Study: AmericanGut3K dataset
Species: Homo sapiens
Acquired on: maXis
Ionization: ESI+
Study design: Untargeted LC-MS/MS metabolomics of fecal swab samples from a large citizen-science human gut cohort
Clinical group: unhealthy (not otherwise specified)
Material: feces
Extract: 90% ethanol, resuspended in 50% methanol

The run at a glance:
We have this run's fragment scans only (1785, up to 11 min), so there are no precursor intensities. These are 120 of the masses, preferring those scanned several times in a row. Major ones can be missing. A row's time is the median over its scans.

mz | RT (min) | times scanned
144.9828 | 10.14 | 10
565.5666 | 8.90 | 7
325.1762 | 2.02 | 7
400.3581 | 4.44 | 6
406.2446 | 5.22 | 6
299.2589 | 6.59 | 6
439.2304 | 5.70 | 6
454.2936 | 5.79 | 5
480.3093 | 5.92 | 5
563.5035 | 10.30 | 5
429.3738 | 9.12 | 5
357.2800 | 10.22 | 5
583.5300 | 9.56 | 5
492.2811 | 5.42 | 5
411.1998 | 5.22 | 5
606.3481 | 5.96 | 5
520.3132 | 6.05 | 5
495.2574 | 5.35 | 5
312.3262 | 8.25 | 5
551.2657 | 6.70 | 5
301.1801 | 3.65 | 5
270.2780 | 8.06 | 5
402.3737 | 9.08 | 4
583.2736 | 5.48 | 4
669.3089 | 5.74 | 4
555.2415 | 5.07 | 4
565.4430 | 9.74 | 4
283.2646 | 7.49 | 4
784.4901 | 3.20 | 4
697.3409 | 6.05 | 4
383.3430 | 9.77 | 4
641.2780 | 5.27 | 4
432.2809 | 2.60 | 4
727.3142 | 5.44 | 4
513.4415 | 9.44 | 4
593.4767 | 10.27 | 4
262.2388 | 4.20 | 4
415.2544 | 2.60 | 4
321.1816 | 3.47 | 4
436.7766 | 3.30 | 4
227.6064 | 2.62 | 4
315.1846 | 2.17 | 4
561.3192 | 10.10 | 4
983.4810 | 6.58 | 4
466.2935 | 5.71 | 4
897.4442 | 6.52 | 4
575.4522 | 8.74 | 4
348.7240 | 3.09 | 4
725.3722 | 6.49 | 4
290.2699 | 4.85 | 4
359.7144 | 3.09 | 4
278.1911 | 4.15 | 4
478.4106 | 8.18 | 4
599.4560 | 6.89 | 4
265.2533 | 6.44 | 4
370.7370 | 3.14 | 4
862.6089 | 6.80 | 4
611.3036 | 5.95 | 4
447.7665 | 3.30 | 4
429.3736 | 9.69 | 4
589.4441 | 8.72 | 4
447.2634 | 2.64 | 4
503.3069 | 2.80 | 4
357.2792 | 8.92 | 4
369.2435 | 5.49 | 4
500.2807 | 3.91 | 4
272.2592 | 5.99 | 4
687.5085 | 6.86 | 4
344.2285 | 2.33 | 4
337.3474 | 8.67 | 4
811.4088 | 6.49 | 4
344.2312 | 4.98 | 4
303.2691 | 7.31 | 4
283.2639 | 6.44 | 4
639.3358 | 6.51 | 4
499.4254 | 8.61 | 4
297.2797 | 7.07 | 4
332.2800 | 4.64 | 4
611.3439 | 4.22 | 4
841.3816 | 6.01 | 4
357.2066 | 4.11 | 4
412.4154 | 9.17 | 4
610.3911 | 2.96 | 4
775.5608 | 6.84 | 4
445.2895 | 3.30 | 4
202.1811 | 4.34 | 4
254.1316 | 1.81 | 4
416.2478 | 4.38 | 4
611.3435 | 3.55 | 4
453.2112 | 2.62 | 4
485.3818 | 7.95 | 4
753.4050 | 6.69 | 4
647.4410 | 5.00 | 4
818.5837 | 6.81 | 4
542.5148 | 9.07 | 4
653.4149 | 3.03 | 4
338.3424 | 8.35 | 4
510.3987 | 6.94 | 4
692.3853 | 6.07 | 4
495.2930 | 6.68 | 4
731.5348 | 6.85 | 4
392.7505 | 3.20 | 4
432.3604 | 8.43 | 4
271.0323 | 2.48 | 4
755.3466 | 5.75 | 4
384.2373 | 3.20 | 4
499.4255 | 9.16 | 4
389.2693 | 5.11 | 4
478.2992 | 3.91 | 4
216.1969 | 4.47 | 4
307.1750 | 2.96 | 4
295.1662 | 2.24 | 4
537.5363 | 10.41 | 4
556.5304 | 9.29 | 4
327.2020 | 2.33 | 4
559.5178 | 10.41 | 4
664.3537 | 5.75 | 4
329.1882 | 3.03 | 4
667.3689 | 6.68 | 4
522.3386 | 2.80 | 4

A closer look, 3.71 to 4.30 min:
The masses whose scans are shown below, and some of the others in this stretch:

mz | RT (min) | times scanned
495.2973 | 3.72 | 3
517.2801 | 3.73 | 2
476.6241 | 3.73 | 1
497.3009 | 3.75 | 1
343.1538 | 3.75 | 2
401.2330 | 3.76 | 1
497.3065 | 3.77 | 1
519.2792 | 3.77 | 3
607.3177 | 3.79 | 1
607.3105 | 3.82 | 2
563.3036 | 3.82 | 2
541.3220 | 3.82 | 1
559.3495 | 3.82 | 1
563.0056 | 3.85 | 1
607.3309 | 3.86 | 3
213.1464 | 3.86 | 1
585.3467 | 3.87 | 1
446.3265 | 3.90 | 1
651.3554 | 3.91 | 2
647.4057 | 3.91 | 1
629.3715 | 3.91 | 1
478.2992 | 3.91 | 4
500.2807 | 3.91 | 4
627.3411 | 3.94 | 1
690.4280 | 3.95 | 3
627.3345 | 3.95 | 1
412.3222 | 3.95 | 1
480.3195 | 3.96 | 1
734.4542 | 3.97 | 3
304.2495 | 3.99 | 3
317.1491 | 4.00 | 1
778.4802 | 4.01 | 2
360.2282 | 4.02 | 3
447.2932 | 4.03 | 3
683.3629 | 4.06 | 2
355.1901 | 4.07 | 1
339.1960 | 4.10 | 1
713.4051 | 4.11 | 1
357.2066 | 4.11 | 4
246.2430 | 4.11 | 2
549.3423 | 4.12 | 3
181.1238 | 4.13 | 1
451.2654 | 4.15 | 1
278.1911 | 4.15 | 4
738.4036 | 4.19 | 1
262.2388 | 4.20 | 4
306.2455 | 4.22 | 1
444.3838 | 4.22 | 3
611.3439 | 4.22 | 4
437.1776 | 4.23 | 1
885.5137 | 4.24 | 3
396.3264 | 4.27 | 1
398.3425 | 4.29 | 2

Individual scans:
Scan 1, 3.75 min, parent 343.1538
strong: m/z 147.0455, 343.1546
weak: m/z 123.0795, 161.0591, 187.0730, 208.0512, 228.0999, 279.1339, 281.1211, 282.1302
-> Best ion formula, uncertain: C20H23O5+.

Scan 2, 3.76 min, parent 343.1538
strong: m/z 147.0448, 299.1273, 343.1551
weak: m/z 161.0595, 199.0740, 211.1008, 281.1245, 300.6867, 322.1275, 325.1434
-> Precursor loses H2O to 325.1434.

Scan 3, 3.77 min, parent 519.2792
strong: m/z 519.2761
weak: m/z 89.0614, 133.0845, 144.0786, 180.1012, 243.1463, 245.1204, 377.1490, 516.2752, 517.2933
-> Best ion formula, uncertain: C25H43O11+. A better scan would help confirm this.

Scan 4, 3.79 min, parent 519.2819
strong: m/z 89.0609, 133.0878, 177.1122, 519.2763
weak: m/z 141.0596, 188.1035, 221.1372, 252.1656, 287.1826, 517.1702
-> Best ion formula, uncertain: C25H43O11+. A better scan would help confirm this.

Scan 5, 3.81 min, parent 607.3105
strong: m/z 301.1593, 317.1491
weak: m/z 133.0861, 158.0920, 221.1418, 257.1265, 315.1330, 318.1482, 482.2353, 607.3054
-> Ion C33H43N4O7+, likely [M+H]+ of C33H42N4O7; structure open. A better scan would help confirm this.
Fragment ions:
- 607.3054: precursor
- 318.1482: C21H20NO2+
- 317.1491: C17H21N2O4+
- 315.1330: C17H19N2O4+
- 301.1593: C22H21O+
- 257.1265: C15H17N2O2+
- 221.1418: C13H19NO2+•
- 158.0920: C6H12N3O2+
Candidates for C33H42N4O7 [M+H]+, with the chance of each:
- 0.06 C=CC1=C(C)C(Cc2[nH]c(Cc3[nH]c(C=C4NC(=O)C(C)C4CC)c(C)c3CCC(=O)O)c(CC(O)C(=O)O)c2C)NC1=O
- 0.03 C=CC1=C(C)C(Cc2[nH]c(Cc3[nH]c(C=C4NC(=O)C(C)C4CCO)c(C)c3CCC(=O)O)c(CCC(=O)O)c2C)NC1=O
- 0.03 C=CC1=C(C)C(Cc2[nH]c(Cc3[nH]c(C=C4NC(=O)C(C)C4C(C)O)c(C)c3CCC(=O)O)c(CCC(=O)O)c2C)NC1=O
- 0.03 CC=C1C(=O)NC(Cc2[nH]c(Cc3[nH]c(C=C4NC(=O)C(C)C4CC)c(C)c3CCC(=O)O)c(CCC(=O)O)c2C)C1=CO
- 0.85 none of these

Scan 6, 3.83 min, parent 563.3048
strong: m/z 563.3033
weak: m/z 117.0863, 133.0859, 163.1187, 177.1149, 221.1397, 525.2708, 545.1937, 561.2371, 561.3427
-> Best ion formula, uncertain: C27H47O12+. A better scan would help confirm this.

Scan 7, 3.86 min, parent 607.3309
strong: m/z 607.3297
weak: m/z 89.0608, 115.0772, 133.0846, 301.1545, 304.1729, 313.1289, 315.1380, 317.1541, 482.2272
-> Best ion formula, uncertain: C29H51O13+. A better scan would help confirm this.

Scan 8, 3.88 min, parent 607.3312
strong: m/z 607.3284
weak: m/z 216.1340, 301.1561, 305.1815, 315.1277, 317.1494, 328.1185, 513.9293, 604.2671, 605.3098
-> Best ion formula, uncertain: C29H51O13+. A better scan would help confirm this.

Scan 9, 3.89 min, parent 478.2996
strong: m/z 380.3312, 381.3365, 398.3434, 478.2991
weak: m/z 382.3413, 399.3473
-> Best ion formula, uncertain: C27H44NO4S+. Likely class: Steroids and steroid derivatives.
Fragment ions:
- 478.2991: precursor
- 398.3434: C27H44NO+ (SO3 lost)
- 380.3312: C27H42N+ (H2O4S lost)

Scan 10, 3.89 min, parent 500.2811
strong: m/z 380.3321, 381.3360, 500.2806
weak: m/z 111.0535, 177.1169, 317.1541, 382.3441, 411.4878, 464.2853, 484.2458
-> Best ion formula, uncertain: C27H43NNaO4S+. This ion alone may not settle the call.

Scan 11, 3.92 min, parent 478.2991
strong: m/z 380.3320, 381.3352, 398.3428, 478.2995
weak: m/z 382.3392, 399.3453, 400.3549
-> Best ion formula, uncertain: C27H44NO4S+.
Fragment ions:
- 478.2995: precursor
- 398.3428: C27H44NO+ (SO3 lost)
- 380.3320: C27H42N+ (H2O4S lost)

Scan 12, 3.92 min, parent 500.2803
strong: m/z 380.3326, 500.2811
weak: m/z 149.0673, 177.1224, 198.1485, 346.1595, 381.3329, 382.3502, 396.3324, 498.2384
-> Best ion formula, uncertain: C27H43NNaO4S+.

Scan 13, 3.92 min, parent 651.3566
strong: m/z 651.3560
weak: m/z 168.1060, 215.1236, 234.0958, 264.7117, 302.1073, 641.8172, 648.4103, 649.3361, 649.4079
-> Best ion formula, uncertain: C29H56NaO14+. This ion alone may not settle the call.

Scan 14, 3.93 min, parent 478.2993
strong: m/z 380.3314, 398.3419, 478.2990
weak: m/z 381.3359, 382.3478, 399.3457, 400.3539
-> Best ion formula, uncertain: C27H44NO4S+.
Fragment ions:
- 478.2990: precursor
- 398.3419: C27H44NO+ (SO3 lost)
- 382.3478: C27H44N+ (O4S lost)
- 380.3314: C27H42N+ (H2O4S lost)

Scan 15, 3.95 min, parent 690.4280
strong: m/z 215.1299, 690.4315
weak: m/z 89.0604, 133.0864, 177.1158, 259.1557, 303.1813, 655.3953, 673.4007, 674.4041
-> Precursor loses NH3 to 673.4007. By mass alone: 133.0864 C6H13O3+, 89.0604 C4H9O2+. Often a marker: 133.0864 (polyethylene glycol unit); isomers are possible.

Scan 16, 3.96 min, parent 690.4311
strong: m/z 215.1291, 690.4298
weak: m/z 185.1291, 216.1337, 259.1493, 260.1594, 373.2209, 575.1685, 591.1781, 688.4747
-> Best ion formula, uncertain: C31H64NO15+. A better scan would help confirm this.

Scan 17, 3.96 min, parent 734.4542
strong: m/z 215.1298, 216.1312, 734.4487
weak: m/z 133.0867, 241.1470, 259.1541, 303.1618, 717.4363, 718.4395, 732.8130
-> Composition C33H68NO16+; not identified further. A better scan would help confirm this.

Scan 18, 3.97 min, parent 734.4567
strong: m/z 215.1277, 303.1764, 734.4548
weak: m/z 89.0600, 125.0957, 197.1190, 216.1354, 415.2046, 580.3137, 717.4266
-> Best ion formula, uncertain: C33H68NO16+. A better scan would help confirm this.
Fragment ions:
- 734.4548: precursor
- 717.4266: C33H65O16+ (NH3 lost)
- 580.3137: C23H50NO15+ (C10H18O lost)
- 215.1277: C11H19O4+
- 197.1190: C14H15N+•
- 125.0957: C8H13O+
- 89.0600: C4H9O2+

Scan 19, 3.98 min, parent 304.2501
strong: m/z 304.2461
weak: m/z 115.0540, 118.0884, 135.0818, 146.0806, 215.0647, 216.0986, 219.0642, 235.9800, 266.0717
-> Best ion formula, uncertain: C16H34NO4+. A better scan would help confirm this.

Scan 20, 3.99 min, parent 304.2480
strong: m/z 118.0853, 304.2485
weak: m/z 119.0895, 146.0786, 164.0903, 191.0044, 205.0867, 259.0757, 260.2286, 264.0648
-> Best ion formula, uncertain: C16H34NO4+.

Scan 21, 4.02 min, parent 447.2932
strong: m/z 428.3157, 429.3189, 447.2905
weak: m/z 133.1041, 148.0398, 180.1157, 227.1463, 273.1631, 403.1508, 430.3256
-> Best ion formula, uncertain: C21H44NaO8+. This ion alone may not settle the call.

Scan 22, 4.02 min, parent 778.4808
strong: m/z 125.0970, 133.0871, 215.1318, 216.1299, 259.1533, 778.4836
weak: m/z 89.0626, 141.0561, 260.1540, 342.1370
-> Composition C35H72NO17+; not identified further. A better scan would help confirm this.

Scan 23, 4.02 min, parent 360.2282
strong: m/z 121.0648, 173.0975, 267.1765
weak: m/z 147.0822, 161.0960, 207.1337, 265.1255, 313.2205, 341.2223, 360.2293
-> Best ion formula, uncertain: C20H30N3O3+.

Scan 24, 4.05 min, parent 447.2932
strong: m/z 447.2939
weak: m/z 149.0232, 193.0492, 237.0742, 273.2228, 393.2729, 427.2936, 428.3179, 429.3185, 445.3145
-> Best ion formula, uncertain: C21H44NaO8+. This ion alone may not settle the call.

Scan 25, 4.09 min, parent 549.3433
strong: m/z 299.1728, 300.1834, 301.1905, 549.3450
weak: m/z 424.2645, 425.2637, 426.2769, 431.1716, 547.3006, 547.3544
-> Ion C32H45N4O4+, likely [M+H]+ of C32H44N4O4; structure open. A better scan would help confirm this.
Fragment ions:
- 549.3450: precursor
- 425.2637: C25H35N3O3+•
- 424.2645: C30H34NO+
- 301.1905: C18H25N2O2+
- 300.1834: C18H24N2O2+•

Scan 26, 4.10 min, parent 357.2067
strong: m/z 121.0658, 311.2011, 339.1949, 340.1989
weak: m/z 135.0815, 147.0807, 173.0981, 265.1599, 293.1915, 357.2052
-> [M+H]+ of C22H28O4; best candidate, uncertain: vamorolone, CC1CC2C3CCC4=CC(=O)C=CC4(C)C3=CCC2(C)C1(O)C(=O)CO. A better scan would help confirm this.
Fragment ions:
- 357.2052: precursor
- 339.1949: C22H27O3+ (H2O lost)
- 311.2011: C21H27O2+ (CH2O2 lost)
- 147.0807: C10H11O+
Candidates for C22H28O4 [M+H]+, with the chance of each:
- 0.57 vamorolone, CC1CC2C3CCC4=CC(=O)C=CC4(C)C3=CCC2(C)C1(O)C(=O)CO
- 0.08 CC1CC2C3CCC4=CC(=O)C=CC4(C)C34OC4CC2(C)C1C(=O)CO
- 0.35 none of these

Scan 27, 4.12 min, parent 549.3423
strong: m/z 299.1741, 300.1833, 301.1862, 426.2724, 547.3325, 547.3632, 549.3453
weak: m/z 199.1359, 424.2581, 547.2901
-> Ion C32H45N4O4+, likely [M+H]+ of C32H44N4O4; structure open. A better scan would help confirm this.
Fragment ions:
- 549.3453: precursor
- 426.2724: C25H36N3O3+ (C7H9NO lost)
- 424.2581: C25H34N3O3+ (C7H11NO lost)
- 300.1833: C18H24N2O2+•
- 299.1741: C18H23N2O2+
- 199.1359: C14H17N+•

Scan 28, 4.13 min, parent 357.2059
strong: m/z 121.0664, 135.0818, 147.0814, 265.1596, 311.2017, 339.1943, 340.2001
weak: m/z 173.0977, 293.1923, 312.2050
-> [M+H]+ of C22H28O4; best candidate, uncertain: vamorolone, CC1CC2C3CCC4=CC(=O)C=CC4(C)C3=CCC2(C)C1(O)C(=O)CO. A better scan would help confirm this.
Fragment ions:
- 339.1943: C22H27O3+ (H2O lost)
- 311.2017: C21H27O2+ (CH2O2 lost)
- 265.1596: C19H21O+ (C3H8O3 lost)
Candidates for C22H28O4 [M+H]+, with the chance of each:
- 0.57 vamorolone, CC1CC2C3CCC4=CC(=O)C=CC4(C)C3=CCC2(C)C1(O)C(=O)CO
- 0.08 CC1CC2C3CCC4=CC(=O)C=CC4(C)C34OC4CC2(C)C1C(=O)CO
- 0.35 none of these

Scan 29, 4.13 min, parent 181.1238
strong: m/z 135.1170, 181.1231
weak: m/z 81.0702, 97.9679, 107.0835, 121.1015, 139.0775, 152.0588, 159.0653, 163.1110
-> Ion C11H17O2+, likely [M+H]+ of C11H16O2; structure open.
Fragment ions:
- 181.1231: precursor
- 163.1110: C11H15O+ (H2O lost)
- 135.1170: C10H15+ (CH2O2 lost)
- 121.1015: C9H13+ (C2H4O2 lost)
- 81.0702: C6H9+ (C5H8O2 lost)

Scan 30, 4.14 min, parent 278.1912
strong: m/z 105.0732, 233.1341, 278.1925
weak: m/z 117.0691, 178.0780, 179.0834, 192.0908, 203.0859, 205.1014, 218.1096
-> Precursor loses C2H7N to 233.1341. By mass alone: 117.0691 C9H9+.

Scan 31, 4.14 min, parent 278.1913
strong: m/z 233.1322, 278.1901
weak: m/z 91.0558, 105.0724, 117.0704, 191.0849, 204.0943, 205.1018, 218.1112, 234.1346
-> Best ion formula, uncertain: C20H24N+. A better scan would help confirm this.

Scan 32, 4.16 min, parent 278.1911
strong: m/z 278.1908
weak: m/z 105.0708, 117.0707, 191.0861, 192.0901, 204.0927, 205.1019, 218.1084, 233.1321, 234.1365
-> Best ion formula, uncertain: C20H24N+. A better scan would help confirm this.
Fragment ions:
- 278.1908: precursor
- 233.1321: C18H17+ (C2H7N lost)
- 218.1084: C17H14+•
- 205.1019: C16H13+ (C4H11N lost)
- 204.0927: C16H12+•
- 191.0861: C15H11+ (C5H13N lost)
- 117.0707: C9H9+ (C11H15N lost)

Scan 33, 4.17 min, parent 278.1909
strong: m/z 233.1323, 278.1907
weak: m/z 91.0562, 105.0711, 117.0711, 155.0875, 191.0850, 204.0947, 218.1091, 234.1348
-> Best ion formula, uncertain: C20H24N+. A better scan would help confirm this.

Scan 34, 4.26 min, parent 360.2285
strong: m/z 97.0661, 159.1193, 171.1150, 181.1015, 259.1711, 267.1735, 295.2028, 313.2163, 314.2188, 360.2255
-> Unknown.

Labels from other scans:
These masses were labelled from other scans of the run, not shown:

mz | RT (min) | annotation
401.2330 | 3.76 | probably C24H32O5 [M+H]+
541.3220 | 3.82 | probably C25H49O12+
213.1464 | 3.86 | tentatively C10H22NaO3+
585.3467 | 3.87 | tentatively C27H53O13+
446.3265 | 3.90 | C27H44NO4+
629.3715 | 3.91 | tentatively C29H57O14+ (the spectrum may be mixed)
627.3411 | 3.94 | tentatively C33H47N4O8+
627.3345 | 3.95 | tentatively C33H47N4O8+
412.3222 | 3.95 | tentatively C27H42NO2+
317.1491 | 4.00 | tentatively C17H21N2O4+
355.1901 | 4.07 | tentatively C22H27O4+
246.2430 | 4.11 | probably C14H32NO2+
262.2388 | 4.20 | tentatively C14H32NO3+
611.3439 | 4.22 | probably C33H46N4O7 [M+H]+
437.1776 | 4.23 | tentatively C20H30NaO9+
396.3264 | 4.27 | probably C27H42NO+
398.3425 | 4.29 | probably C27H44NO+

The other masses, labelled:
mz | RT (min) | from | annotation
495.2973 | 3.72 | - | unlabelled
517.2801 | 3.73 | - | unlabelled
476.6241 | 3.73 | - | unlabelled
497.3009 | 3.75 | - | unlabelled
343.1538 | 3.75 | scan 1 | tentatively C20H23O5+
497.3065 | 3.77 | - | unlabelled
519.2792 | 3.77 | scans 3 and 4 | tentatively C25H43O11+
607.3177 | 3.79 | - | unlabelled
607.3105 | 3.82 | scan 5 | probably C33H42N4O7 [M+H]+
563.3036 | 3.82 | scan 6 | tentatively C27H47O12+
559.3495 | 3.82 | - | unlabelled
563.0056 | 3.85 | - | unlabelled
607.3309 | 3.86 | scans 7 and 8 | tentatively C29H51O13+
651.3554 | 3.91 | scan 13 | tentatively C29H56NaO14+
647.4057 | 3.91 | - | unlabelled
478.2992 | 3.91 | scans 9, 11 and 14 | tentatively C27H44NO4S+
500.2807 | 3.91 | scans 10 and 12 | tentatively C27H43NNaO4S+
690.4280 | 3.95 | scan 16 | tentatively C31H64NO15+
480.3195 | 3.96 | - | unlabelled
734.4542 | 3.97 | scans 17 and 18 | probably C33H68NO16+
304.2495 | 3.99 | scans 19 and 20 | tentatively C16H34NO4+
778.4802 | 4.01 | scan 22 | probably C35H72NO17+
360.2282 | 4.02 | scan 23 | tentatively C20H30N3O3+
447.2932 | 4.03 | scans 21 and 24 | tentatively C21H44NaO8+
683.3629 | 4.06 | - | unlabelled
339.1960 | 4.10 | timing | probably [M+H-H2O]+ of the molecule that gives 357.2066 (tentatively vamorolone)
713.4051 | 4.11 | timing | probably [2M+H]+ of the molecule that gives 357.2066 (tentatively vamorolone)
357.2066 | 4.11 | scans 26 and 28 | tentatively vamorolone, C22H28O4 [M+H]+
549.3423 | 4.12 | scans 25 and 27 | probably C32H44N4O4 [M+H]+
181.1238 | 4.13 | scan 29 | probably C11H16O2 [M+H]+
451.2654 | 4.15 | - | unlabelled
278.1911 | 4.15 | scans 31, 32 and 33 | tentatively C20H24N+
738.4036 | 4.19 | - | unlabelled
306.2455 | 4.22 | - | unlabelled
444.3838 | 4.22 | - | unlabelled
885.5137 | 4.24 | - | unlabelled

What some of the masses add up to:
- At 4.11 min, 3 masses probably come from one molecule, tentatively vamorolone (C22H28O4): 357.2066 [M+H]+, 339.1960 [M+H-H2O]+ and 713.4051 [2M+H]+.